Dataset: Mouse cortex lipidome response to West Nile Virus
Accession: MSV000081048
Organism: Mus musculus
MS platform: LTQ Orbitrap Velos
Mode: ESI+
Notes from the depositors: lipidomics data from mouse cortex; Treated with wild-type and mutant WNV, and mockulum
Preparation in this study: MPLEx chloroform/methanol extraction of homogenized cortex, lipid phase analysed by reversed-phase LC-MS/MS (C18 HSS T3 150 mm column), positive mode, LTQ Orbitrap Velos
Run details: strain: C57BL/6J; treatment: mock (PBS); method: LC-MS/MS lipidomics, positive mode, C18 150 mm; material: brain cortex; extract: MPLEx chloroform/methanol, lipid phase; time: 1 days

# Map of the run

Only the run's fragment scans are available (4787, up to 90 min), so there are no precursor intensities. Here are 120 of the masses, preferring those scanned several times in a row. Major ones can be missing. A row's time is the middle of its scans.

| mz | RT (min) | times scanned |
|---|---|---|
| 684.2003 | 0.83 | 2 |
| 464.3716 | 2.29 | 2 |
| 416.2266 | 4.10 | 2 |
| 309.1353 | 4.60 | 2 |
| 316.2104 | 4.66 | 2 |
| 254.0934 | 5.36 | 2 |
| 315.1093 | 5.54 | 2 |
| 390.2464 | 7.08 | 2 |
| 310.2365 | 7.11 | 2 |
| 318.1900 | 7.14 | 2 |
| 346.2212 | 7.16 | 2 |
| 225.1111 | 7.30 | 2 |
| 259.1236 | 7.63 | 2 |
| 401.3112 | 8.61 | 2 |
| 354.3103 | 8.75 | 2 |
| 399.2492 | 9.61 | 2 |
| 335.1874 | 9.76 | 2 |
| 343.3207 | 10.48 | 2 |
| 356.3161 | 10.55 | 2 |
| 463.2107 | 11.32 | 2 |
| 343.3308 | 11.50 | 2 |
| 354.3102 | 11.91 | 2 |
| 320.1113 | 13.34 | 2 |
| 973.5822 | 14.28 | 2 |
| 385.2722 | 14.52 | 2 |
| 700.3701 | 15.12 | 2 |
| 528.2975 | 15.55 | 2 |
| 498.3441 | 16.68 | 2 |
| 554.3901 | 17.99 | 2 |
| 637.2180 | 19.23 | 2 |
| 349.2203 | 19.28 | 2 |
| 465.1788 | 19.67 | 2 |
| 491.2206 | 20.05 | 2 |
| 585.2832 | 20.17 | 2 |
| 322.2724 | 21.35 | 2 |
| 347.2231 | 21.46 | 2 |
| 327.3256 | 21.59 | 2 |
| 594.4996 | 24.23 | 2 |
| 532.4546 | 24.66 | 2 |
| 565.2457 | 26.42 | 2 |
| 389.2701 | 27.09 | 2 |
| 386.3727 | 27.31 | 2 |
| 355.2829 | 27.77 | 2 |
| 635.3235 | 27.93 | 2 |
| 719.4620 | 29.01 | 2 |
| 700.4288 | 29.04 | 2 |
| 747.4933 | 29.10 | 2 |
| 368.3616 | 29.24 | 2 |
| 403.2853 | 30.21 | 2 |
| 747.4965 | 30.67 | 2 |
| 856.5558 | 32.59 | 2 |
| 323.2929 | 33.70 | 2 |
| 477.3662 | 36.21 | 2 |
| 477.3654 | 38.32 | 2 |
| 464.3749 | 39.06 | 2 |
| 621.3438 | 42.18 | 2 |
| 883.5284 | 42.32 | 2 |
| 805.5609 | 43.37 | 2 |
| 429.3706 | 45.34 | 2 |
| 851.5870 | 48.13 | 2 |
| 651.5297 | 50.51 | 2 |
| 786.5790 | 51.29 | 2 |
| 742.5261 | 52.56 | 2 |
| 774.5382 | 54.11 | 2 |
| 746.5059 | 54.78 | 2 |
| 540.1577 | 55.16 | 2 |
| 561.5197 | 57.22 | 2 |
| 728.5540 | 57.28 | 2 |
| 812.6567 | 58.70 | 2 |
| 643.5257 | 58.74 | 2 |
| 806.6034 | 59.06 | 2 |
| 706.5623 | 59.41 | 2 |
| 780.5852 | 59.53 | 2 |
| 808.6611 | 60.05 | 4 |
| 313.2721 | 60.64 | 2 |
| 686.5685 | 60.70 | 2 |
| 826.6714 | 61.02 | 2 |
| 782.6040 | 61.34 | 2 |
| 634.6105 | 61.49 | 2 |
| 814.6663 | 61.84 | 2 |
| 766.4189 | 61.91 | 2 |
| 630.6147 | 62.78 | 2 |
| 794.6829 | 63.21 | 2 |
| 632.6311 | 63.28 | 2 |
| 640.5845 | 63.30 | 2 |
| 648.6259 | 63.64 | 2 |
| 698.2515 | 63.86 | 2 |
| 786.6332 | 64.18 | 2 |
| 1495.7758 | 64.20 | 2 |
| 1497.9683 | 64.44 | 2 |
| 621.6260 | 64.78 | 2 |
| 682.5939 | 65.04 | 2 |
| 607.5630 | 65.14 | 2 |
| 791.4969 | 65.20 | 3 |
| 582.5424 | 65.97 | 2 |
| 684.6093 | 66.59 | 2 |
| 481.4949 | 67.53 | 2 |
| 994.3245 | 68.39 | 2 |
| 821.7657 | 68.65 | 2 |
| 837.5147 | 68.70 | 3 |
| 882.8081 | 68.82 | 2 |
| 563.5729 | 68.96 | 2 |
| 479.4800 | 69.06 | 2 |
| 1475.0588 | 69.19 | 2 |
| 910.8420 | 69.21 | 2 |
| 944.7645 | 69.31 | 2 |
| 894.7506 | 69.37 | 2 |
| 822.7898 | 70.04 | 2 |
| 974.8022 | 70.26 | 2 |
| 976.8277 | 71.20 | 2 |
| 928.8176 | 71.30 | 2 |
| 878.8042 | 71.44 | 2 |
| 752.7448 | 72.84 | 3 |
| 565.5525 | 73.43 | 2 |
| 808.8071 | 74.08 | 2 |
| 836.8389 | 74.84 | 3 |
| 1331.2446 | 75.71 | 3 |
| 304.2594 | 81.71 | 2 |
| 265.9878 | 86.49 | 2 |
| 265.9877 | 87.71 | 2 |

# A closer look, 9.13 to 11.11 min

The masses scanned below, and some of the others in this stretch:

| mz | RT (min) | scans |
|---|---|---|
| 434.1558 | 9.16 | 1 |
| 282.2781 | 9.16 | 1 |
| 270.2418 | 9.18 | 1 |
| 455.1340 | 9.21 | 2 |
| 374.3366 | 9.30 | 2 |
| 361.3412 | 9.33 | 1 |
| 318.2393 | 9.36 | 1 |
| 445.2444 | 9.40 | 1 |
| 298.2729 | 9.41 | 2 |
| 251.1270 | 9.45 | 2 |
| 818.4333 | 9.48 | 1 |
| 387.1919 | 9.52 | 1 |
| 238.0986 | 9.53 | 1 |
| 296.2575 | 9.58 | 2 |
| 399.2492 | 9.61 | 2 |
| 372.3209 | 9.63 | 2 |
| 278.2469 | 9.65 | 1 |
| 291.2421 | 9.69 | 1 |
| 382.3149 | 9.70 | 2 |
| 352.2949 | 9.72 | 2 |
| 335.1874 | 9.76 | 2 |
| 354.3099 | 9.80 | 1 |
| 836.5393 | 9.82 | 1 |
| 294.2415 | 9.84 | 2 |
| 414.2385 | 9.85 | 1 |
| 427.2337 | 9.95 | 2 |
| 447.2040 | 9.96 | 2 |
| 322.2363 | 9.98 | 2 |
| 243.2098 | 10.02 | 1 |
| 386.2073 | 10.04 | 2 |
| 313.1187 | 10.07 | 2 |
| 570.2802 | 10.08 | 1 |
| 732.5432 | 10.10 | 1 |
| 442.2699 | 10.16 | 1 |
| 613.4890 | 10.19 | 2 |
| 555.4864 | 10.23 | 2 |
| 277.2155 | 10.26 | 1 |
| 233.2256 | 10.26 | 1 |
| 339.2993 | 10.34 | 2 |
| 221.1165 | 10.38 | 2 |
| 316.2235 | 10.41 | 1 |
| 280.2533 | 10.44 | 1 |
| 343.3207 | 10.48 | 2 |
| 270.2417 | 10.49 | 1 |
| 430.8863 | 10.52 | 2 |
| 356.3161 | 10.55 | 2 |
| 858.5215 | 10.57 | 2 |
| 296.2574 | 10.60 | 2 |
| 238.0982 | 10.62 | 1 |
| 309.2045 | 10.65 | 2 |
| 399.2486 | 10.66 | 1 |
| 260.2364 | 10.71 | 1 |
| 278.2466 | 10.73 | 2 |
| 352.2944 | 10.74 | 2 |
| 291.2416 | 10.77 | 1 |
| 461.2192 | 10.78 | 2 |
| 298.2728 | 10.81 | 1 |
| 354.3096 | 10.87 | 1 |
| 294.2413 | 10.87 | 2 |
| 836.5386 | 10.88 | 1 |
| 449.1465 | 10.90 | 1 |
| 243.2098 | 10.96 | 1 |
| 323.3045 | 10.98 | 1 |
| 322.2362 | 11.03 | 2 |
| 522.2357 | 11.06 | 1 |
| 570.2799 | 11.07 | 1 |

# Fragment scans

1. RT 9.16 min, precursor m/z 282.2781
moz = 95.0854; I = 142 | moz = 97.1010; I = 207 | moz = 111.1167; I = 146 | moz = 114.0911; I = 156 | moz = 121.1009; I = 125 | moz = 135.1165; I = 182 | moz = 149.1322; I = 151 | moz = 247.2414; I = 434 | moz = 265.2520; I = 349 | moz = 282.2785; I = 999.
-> Tentatively the lipid FA 18:1 amide (C18H35NO, [M+H]+).
Fragment ions: 95.0854 C7H11+; 97.1010 C7H13+; 111.1167 C8H15+; 114.0911 C6H12NO+; 121.1009 C9H13+; 135.1165 C10H15+; 149.1322 C11H17+; 247.2414 C18H31+ (loss of H2O + NH3); 265.2520 C18H33O+ (loss of NH3); 282.2785 precursor

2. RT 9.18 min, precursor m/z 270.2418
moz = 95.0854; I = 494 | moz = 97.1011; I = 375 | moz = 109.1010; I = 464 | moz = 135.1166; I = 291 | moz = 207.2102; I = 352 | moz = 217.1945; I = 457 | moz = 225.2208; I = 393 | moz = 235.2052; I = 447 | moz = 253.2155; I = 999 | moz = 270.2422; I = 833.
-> Ion formula C16H32NO2+; adduct and structure open.
Fragment ions: 95.0854 C7H11+; 97.1011 C7H13+; 109.1010 C8H13+; 135.1166 C10H15+; 207.2102 C15H27+ (loss of CH5NO2); 217.1945 C16H25+ (loss of 2 H2O + NH3); 225.2208 C15H29O+ (loss of CH3NO); 235.2052 C16H27O+ (loss of H2O + NH3); 253.2155 C16H29O2+ (loss of NH3); 270.2422 precursor

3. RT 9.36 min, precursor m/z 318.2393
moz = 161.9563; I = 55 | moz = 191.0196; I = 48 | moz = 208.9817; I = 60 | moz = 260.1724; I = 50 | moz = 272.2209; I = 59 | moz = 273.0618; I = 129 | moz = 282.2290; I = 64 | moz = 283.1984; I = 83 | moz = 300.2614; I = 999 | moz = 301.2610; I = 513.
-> Ion formula C18H33NNaO2+; adduct and structure open. Another ion of the same compound would help confirm this. Much of the strong signal is not assigned to this ion.

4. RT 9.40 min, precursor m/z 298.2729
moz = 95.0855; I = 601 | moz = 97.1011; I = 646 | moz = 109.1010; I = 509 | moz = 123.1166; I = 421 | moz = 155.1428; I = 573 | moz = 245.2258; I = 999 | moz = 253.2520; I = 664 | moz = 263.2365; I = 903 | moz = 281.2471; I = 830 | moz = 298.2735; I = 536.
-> Ion formula C18H36NO2+; adduct and structure open.
Fragment ions: 95.0855 C7H11+; 97.1011 C7H13+; 109.1010 C8H13+; 123.1166 C9H15+; 155.1428 C10H19O+; 245.2258 C18H29+ (loss of 2 H2O + NH3); 253.2520 C17H33O+ (loss of CH3NO); 263.2365 C18H31O+ (loss of H2O + NH3); 281.2471 C18H33O2+ (loss of NH3); 298.2735 precursor
Possible structures for C18H35NO2 [M+H]+ (probability): 0.26 10-oxooctadecanamide, CCCCCCCCC(=O)CCCCCCCCC(N)=O; 0.08 8-(3-octyloxiran-2-yl)octanamide, CCCCCCCCC1OC1CCCCCCCC(N)=O; 0.66 not listed

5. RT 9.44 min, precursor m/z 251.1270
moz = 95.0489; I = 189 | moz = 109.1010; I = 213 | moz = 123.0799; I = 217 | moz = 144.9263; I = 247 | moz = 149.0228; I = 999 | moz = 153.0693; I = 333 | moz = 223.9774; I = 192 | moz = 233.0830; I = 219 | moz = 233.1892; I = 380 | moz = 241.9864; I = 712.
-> Likely formula C14H18O4 ([M+H]+, ion C14H19O4+).
Fragment ions: 95.0489 C6H7O+; 109.1010 C8H13+; 123.0799 C8H11O+; 149.0228 C8H5O3+; 153.0693 C12H9+

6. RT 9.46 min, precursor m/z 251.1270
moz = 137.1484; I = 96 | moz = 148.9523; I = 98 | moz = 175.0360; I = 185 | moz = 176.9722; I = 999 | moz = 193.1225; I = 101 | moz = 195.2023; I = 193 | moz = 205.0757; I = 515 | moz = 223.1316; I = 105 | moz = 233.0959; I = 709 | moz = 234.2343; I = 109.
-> Ion formula C14H19O4+; adduct and structure open. A better scan would help confirm this. Much of the strong signal is not assigned to this ion.

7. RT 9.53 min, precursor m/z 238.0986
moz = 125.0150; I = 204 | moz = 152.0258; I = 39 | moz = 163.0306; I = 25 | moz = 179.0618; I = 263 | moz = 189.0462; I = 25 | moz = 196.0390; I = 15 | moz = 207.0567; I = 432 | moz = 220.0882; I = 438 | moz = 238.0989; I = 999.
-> C13H16ClNO, seen as [M+H]+. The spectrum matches Ketamine, CNC1(c2ccccc2Cl)CCCCC1=O (MSI level 2). No standard was run, so an isomer is possible.
Fragment ions: 125.0150 C7H6Cl+ chlorobenzyl; 152.0258 C8H7ClN+ (loss of C5H10O); 163.0306 C10H8Cl+ (loss of C3H9NO); 179.0618 C11H12Cl+ (loss of C2H5NO); 189.0462 C12H10Cl+; 207.0567 C12H12ClO+ (loss of CH5N); 220.0882 C13H15ClN+ (loss of H2O); 238.0989 precursor

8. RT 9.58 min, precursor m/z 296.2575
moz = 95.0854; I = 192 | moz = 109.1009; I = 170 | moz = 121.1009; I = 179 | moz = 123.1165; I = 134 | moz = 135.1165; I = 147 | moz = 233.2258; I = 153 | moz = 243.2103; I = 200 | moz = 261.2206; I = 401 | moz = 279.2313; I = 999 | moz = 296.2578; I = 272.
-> Ion formula C18H34NO2+; adduct and structure open.
Fragment ions: 95.0854 C7H11+; 109.1009 C8H13+; 121.1009 C9H13+; 123.1165 C9H15+; 135.1165 C10H15+; 233.2258 C17H29+ (loss of CH5NO2); 243.2103 C18H27+ (loss of 2 H2O + NH3); 261.2206 C18H29O+ (loss of H2O + NH3); 279.2313 C18H31O2+ (loss of NH3); 296.2578 precursor

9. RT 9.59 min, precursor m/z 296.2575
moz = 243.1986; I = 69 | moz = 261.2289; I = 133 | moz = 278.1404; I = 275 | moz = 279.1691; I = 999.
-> Best ion formula, uncertain: C18H34NO2+. Much of the strong signal is not assigned to this ion.

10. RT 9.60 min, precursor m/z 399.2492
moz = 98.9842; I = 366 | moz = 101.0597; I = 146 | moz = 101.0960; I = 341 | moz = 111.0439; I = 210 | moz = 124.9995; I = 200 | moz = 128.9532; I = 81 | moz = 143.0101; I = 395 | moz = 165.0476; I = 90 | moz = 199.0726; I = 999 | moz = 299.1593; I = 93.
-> [M+H]+ of C18H39O7P; probably Tri(butoxyethyl)phosphate, CCCCOCCOP(=O)(OCCOCCCC)OCCOCCCC or a near isomer.
Fragment ions: 98.9842 H4O4P+; 101.0597 C5H9O2+; 101.0960 C6H13O+; 111.0439 C6H7O2+; 124.9995 C2H6O4P+; 143.0101 C2H8O5P+; 199.0726 C6H16O5P+
Possible structures for C18H39O7P [M+H]+ (probability): 0.43 Tri(butoxyethyl)phosphate, CCCCOCCOP(=O)(OCCOCCCC)OCCOCCCC; 0.57 not listed

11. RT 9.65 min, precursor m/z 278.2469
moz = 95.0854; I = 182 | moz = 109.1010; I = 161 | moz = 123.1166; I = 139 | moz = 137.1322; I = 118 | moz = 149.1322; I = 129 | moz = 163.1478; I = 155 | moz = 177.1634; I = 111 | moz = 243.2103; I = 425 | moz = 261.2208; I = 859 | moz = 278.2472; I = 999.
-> Ion formula C18H32NO+; adduct and structure open.
Fragment ions: 95.0854 C7H11+; 109.1010 C8H13+; 123.1166 C9H15+; 137.1322 C10H17+; 149.1322 C11H17+; 163.1478 C12H19+; 177.1634 C13H21+; 243.2103 C18H27+ (loss of H2O + NH3); 261.2208 C18H29O+ (loss of NH3); 278.2472 precursor

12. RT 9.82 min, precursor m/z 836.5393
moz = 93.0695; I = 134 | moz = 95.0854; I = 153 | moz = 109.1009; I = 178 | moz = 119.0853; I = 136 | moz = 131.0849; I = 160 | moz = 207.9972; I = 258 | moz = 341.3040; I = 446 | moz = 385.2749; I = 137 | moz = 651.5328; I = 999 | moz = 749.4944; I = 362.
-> Level 3: PS 40:6 | C46H78NO10P | [M+H]+.
Fragment ions: 93.0695 C7H9+; 95.0854 C7H11+; 109.1009 C8H13+; 119.0853 C9H11+; 131.0849 C10H11+; 341.3040 C21H41O3+

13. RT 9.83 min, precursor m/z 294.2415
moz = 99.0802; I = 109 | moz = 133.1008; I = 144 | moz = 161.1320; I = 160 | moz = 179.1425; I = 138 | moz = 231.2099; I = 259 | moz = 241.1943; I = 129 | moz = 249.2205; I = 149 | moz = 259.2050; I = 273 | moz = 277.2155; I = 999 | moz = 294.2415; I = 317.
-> Ion formula C18H32NO2+; adduct and structure open.
Fragment ions: 99.0802 C6H11O+; 133.1008 C10H13+; 161.1320 C12H17+; 179.1425 C12H19O+; 231.2099 C17H27+ (loss of CH5NO2); 241.1943 C18H25+ (loss of 2 H2O + NH3); 249.2205 C17H29O+ (loss of CH3NO); 259.2050 C18H27O+ (loss of H2O + NH3); 277.2155 C18H29O2+ (loss of NH3); 294.2415 precursor

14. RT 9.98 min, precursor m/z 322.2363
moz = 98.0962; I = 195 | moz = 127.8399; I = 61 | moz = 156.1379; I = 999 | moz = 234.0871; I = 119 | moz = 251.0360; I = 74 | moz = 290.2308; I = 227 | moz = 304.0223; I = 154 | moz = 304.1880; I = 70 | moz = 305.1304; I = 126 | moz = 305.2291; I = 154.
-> Ion formula C19H32NO3+; adduct and structure open.
Fragment ions: 98.0962 C6H12N+; 156.1379 C9H18NO+

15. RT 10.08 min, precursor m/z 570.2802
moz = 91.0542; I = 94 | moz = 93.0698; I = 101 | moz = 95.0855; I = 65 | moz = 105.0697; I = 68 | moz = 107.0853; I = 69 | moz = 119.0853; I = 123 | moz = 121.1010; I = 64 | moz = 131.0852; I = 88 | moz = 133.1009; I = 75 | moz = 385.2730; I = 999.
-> [M+H]+ of LPS 22:6, C28H44NO9P; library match, given at the level the spectrum supports. The chain is known only by its carbons and double bonds.
Fragment ions: 91.0542 C7H7+; 93.0698 C7H9+; 95.0855 C7H11+; 105.0697 C8H9+; 107.0853 C8H11+; 119.0853 C9H11+; 121.1010 C9H13+; 131.0852 C10H11+; 133.1009 C10H13+; 385.2730 C25H37O3+

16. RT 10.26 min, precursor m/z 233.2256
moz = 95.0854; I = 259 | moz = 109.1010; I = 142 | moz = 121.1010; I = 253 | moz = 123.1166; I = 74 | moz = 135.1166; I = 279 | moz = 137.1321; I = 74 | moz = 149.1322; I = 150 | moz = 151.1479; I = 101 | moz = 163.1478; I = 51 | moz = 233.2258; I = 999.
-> Ion formula C17H29+; adduct and structure open.
Fragment ions: 95.0854 C7H11+; 109.1010 C8H13+; 121.1010 C9H13+; 123.1166 C9H15+; 135.1166 C10H15+ (loss of C7H14); 137.1321 C10H17+ (loss of C7H12); 149.1322 C11H17+ (loss of C6H12); 151.1479 C11H19+ (loss of C6H10); 163.1478 C12H19+ (loss of C5H10); 233.2258 precursor
Possible structures for C17H30O [M+H-H2O]+ (probability): 0.15 heptadeca-7,9,12-trien-6-ol, CCCCC=CCC=CC=CC(O)CCCCC; 0.03 C=CCCCCCC(O)C=CC=CCCCCC (in silico); 0.82 not listed

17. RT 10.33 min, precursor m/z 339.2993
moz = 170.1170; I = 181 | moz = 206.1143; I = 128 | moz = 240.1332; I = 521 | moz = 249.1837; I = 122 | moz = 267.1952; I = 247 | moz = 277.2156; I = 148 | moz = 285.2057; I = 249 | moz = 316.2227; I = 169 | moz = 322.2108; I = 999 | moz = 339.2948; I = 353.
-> Best ion formula, uncertain: C20H39N2O2+. A better scan would help confirm this.

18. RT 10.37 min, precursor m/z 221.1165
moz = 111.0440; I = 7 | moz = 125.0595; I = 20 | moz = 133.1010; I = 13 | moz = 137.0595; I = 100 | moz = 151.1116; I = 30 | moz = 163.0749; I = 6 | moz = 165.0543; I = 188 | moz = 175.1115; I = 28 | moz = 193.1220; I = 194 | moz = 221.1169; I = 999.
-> Ion formula C13H17O3+; adduct and structure open.
Fragment ions: 125.0595 C7H9O2+ (loss of C6H8O); 133.1010 C10H13+ (loss of C3H4O3); 137.0595 C8H9O2+ (loss of C5H8O); 151.1116 C10H15O+ (loss of C3H2O2); 165.0543 C9H9O3+ (loss of C4H8); 175.1115 C12H15O+ (loss of CH2O2); 193.1220 C12H17O2+ (loss of CO); 221.1169 precursor

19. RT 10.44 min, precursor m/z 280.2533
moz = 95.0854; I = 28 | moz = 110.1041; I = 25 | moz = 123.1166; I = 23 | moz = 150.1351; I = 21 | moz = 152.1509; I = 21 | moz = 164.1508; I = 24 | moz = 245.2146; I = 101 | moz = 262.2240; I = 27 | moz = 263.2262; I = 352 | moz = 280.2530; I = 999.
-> Not annotated.

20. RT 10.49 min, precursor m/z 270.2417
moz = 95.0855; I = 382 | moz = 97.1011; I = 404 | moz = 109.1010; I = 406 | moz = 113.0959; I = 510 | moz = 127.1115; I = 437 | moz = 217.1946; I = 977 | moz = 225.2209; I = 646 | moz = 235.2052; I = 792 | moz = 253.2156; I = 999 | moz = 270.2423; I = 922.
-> Ion formula C16H32NO2+; adduct and structure open.
Fragment ions: 95.0855 C7H11+; 97.1011 C7H13+; 109.1010 C8H13+; 113.0959 C7H13O+; 127.1115 C8H15O+; 217.1946 C16H25+ (loss of 2 H2O + NH3); 225.2209 C15H29O+ (loss of CH3NO); 235.2052 C16H27O+ (loss of H2O + NH3); 253.2156 C16H29O2+ (loss of NH3); 270.2423 precursor

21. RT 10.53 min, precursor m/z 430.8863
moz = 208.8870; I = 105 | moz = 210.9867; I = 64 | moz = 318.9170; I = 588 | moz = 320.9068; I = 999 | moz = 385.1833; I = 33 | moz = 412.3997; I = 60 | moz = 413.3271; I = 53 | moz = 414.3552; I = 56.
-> Reads as inorganic or metal-containing ion. A better scan would help confirm this.

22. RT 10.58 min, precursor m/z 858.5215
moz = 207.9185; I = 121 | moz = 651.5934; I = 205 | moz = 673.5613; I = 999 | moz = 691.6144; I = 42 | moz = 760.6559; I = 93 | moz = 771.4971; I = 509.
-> Ion formula C46H78NNaO10P+; adduct and structure open. A better scan would help confirm this.

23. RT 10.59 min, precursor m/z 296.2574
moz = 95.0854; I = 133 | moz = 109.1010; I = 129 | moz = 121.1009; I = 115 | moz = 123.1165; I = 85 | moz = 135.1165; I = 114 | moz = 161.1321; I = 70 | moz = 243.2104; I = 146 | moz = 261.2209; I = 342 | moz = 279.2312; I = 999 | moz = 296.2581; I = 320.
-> Ion formula C18H34NO2+; adduct and structure open. Likely class: Fatty Acyls.
Fragment ions: 95.0854 C7H11+; 109.1010 C8H13+; 121.1009 C9H13+; 123.1165 C9H15+; 135.1165 C10H15+; 161.1321 C12H17+; 243.2104 C18H27+ (loss of 2 H2O + NH3); 261.2209 C18H29O+ (loss of H2O + NH3); 279.2312 C18H31O2+ (loss of NH3); 296.2581 precursor

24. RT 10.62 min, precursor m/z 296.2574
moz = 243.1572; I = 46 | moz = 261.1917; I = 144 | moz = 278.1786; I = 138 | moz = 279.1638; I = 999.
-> Ion formula C18H34NO2+; adduct and structure open. A better scan would help confirm this. Much of the strong signal is not assigned to this ion.

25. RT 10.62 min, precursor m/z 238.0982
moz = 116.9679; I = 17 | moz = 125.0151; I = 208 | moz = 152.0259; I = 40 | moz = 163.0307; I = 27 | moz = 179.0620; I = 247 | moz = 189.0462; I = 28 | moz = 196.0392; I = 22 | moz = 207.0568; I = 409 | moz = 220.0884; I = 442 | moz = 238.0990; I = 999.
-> C13H16ClNO, seen as [M+H]+. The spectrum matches Ketamine, CNC1(c2ccccc2Cl)CCCCC1=O (MSI level 2).
Fragment ions: 125.0151 C7H6Cl+ chlorobenzyl; 152.0259 C8H7ClN+ (loss of C5H10O); 163.0307 C10H8Cl+ (loss of C3H9NO); 179.0620 C11H12Cl+ (loss of C2H5NO); 189.0462 C12H10Cl+; 207.0568 C12H12ClO+ (loss of CH5N); 220.0884 C13H15ClN+ (loss of H2O); 238.0990 precursor

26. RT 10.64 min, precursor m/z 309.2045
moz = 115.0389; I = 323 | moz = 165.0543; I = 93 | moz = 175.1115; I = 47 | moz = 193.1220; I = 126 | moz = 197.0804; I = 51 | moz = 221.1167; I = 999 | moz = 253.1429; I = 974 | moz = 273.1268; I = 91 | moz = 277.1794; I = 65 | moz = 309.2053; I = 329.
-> Ion formula C18H29O4+; adduct and structure open.
Fragment ions: 115.0389 C5H7O3+; 165.0543 C9H9O3+; 175.1115 C12H15O+; 193.1220 C12H17O2+; 197.0804 C10H13O4+; 221.1167 C13H17O3+ (loss of C5H12O); 253.1429 C14H21O4+ (loss of C4H8); 277.1794 C17H25O3+ (loss of CH4O); 309.2053 precursor

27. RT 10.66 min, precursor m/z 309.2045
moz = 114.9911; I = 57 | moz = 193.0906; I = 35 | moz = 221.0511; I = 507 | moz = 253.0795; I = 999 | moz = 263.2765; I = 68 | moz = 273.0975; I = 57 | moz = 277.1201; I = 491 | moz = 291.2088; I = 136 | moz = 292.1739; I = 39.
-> Ion formula C18H29O4+; adduct and structure open. A better scan would help confirm this. Much of the strong signal is not assigned to this ion.

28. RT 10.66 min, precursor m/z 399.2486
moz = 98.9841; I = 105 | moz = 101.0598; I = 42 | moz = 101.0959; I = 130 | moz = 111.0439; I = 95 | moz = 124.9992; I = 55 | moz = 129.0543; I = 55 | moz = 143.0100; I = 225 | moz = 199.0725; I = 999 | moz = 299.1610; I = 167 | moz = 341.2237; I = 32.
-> C18H39O7P, [M+H]+: Tri(butoxyethyl)phosphate or an isomer (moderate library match). CCCCOCCOP(=O)(OCCOCCCC)OCCOCCCC.
Fragment ions: 124.9992 C2H6O4P+; 143.0100 C2H8O5P+; 199.0725 C6H16O5P+; 299.1610 C12H28O6P+

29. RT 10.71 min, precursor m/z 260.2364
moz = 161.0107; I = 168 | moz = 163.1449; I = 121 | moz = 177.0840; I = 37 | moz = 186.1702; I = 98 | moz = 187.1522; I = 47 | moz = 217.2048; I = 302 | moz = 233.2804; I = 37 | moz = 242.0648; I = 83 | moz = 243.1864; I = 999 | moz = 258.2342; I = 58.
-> Best ion formula, uncertain: C18H30N+. A better scan would help confirm this. Much of the strong signal is not assigned to this ion.

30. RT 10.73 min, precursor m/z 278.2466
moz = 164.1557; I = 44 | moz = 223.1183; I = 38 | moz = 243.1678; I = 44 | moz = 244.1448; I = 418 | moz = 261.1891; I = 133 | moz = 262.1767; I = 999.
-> Ion formula C18H32NO+; adduct and structure open. A better scan would help confirm this. Much of the strong signal is not assigned to this ion.

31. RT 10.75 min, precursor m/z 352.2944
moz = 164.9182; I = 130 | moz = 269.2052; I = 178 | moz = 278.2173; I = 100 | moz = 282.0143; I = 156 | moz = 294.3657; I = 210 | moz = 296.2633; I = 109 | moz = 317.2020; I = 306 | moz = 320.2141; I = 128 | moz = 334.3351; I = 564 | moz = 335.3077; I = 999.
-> Best ion formula, uncertain: C20H38N3O2+. A better scan would help confirm this. Much of the strong signal is not assigned to this ion.

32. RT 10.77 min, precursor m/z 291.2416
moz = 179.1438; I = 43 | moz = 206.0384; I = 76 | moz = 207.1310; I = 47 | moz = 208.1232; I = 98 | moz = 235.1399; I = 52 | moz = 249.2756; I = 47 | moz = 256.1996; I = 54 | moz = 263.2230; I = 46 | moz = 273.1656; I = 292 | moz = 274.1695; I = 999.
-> Ion formula C18H31N2O+; adduct and structure open. A better scan would help confirm this. Much of the strong signal is not assigned to this ion.

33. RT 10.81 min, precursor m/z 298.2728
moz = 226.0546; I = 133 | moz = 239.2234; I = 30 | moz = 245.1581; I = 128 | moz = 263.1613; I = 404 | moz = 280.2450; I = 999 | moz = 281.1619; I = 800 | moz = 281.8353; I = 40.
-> Best ion formula, uncertain: C18H36NO2+. Much of the strong signal is not assigned to this ion.

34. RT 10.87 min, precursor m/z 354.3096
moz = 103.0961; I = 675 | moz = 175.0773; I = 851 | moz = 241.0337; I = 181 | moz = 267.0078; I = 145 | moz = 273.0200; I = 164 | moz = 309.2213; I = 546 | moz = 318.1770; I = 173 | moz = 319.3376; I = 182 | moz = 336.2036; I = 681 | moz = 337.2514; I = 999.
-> Best ion formula, uncertain: C20H40N3O2+. A better scan would help confirm this. Much of the strong signal is not assigned to this ion.

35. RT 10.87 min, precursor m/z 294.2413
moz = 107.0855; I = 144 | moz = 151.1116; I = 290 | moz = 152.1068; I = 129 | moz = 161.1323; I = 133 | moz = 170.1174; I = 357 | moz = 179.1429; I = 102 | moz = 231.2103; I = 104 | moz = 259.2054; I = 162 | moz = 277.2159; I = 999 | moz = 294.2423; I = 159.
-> Ion formula C18H32NO2+; adduct and structure open.
Fragment ions: 107.0855 C8H11+; 151.1116 C10H15O+; 152.1068 C9H14NO+; 161.1323 C12H17+; 170.1174 C9H16NO2+; 179.1429 C12H19O+; 231.2103 C17H27+ (loss of CH5NO2); 259.2054 C18H27O+ (loss of H2O + NH3); 277.2159 C18H29O2+ (loss of NH3); 294.2423 precursor

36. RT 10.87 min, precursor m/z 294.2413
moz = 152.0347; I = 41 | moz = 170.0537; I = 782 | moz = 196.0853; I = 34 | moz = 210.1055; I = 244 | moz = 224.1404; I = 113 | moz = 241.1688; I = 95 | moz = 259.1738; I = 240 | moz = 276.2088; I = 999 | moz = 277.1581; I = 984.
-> Best ion formula, uncertain: C18H32NO2+. A better scan would help confirm this. Much of the strong signal is not assigned to this ion.

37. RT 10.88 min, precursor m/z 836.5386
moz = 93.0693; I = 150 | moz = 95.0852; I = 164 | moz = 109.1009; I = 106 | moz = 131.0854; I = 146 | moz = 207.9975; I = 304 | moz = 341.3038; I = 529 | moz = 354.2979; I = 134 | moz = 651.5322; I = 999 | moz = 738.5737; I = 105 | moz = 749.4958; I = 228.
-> phosphatidylserine; PS 40:6; C46H78NO10P; [M+H]+.
Fragment ions: 93.0693 C7H9+; 95.0852 C7H11+; 109.1009 C8H13+; 131.0854 C10H11+; 341.3038 C21H41O3+; 354.2979 C21H40NO3+

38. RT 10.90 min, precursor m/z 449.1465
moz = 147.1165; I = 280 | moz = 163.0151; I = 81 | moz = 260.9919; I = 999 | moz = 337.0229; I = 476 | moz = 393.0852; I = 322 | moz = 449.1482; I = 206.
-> Neutral losses: C4H8 to 393.0852. Small ions: 147.1165 C11H15+. Ranked ion formulas (unconfirmed): C19H31O8P2+ 0.43; C24H27NaO5P+ 0.09.

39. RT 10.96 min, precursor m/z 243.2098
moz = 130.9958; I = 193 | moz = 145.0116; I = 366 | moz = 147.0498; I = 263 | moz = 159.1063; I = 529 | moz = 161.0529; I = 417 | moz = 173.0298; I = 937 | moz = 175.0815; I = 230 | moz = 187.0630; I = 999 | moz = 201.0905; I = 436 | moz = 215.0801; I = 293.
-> Unknown.

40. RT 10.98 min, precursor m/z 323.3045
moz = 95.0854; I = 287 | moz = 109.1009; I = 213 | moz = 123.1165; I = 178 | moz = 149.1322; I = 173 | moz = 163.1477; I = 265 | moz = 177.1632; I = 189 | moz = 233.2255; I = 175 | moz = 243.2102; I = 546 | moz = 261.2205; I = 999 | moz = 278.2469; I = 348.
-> Neutral losses: C2H7N to 278.2469. Small ions: 163.1477 C12H19+, 149.1322 C11H17+, 123.1165 C9H15+, 109.1009 C8H13+, 95.0854 C7H11+. Ranked ion formulas (unconfirmed): C20H39N2O+ 0.21.

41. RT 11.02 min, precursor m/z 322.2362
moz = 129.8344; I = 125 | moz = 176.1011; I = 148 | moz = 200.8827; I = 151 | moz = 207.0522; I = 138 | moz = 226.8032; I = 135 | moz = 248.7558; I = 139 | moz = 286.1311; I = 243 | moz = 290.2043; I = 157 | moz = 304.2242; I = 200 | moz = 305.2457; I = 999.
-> Best ion formula, uncertain: C19H32NO3+.

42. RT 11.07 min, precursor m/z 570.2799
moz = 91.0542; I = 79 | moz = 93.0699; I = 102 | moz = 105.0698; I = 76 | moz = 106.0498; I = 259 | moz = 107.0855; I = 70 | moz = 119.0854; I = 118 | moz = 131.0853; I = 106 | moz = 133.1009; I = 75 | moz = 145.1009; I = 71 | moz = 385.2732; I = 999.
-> C28H44NO9P, seen as [M+H]+: LPS 22:6. The chain is known only by its carbons and double bonds.
Fragment ions: 91.0542 C7H7+; 93.0699 C7H9+; 105.0698 C8H9+; 106.0498 C3H8NO3+; 107.0855 C8H11+; 119.0854 C9H11+; 131.0853 C10H11+; 133.1009 C10H13+; 145.1009 C11H13+; 385.2732 C25H37O3+

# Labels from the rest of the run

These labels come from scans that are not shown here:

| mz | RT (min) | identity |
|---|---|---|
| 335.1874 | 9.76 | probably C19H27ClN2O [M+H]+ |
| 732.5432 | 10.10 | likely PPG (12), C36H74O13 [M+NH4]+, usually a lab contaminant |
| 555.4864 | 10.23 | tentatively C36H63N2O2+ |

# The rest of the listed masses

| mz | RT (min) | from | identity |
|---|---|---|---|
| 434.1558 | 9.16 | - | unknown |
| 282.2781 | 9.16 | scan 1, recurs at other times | tentatively FA 18:1 amide, C18H35NO [M+H]+, usually a lab contaminant (perhaps background, or a peak's tail) |
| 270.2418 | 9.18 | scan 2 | C16H32NO2+ |
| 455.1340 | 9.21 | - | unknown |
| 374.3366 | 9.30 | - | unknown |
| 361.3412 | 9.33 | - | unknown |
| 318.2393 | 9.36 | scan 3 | probably C18H33NNaO2+ (the spectrum may be mixed) |
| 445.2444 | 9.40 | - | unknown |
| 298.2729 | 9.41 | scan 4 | C18H36NO2+ |
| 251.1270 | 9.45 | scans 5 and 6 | probably C14H18O4 [M+H]+ |
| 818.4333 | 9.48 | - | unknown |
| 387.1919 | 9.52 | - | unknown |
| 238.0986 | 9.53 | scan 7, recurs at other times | putatively Ketamine, C13H16ClNO [M+H]+ (perhaps background, or a peak's tail) |
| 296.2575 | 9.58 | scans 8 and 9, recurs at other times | C18H34NO2+ (perhaps background, or a peak's tail) |
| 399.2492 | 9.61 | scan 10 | likely Tri(butoxyethyl)phosphate or an isomer, C18H39O7P [M+H]+, usually a lab contaminant |
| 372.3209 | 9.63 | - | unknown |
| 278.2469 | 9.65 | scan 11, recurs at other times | C18H32NO+ (perhaps background, or a peak's tail) |
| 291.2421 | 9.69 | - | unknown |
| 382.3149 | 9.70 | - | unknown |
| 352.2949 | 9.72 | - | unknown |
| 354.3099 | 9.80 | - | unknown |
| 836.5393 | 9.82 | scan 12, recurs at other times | PS 40:6, C46H78NO10P [M+H]+ (perhaps background, or a peak's tail) |
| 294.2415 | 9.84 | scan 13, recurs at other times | C18H32NO2+ (perhaps background, or a peak's tail) |
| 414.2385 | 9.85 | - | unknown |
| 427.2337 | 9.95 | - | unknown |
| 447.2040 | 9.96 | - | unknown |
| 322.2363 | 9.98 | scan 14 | C19H32NO3+ |
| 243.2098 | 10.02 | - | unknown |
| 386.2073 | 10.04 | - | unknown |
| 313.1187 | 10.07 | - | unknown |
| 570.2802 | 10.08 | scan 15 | putatively LPS 22:6, C28H44NO9P [M+H]+ |
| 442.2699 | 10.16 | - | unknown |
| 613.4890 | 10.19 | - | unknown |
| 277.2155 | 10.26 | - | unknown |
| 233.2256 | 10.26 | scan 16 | C17H29+ |
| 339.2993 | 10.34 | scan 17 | tentatively C20H39N2O2+ |
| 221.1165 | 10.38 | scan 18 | C13H17O3+ |
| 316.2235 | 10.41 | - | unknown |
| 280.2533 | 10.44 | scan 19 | unknown |
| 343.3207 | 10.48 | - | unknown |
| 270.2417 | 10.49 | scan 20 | C16H32NO2+ |
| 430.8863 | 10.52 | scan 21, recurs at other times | probably an inorganic or metal-containing ion (perhaps background, or a peak's tail) |
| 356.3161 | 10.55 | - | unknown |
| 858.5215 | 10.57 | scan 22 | probably C46H78NNaO10P+ |
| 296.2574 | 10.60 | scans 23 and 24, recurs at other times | C18H34NO2+ (perhaps background, or a peak's tail) |
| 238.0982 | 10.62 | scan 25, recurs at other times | putatively Ketamine, C13H16ClNO [M+H]+ (perhaps background, or a peak's tail) |
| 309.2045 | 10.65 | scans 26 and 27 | C18H29O4+ |
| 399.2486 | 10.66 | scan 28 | tentatively Tri(butoxyethyl)phosphate or an isomer, C18H39O7P [M+H]+, usually a lab contaminant |
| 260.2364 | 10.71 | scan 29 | tentatively C18H30N+ (the spectrum may be mixed) |
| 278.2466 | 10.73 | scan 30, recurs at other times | probably C18H32NO+ (the spectrum may be mixed) (perhaps background, or a peak's tail) |
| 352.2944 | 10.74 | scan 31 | tentatively C20H38N3O2+ (the spectrum may be mixed) |
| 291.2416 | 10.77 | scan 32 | probably C18H31N2O+ (the spectrum may be mixed) |
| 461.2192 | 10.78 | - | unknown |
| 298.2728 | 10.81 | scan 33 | tentatively C18H36NO2+ (the spectrum may be mixed) |
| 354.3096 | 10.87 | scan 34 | tentatively C20H40N3O2+ (the spectrum may be mixed) |
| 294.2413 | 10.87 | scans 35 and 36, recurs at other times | C18H32NO2+ (perhaps background, or a peak's tail) |
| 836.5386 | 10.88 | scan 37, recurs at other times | PS 40:6, C46H78NO10P [M+H]+ (perhaps background, or a peak's tail) |
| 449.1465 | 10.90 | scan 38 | unknown |
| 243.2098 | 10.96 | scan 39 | unknown |
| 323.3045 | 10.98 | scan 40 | unknown |
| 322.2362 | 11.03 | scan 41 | tentatively C19H32NO3+ |
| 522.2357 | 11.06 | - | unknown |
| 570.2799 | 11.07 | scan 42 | putatively LPS 22:6, C28H44NO9P [M+H]+ |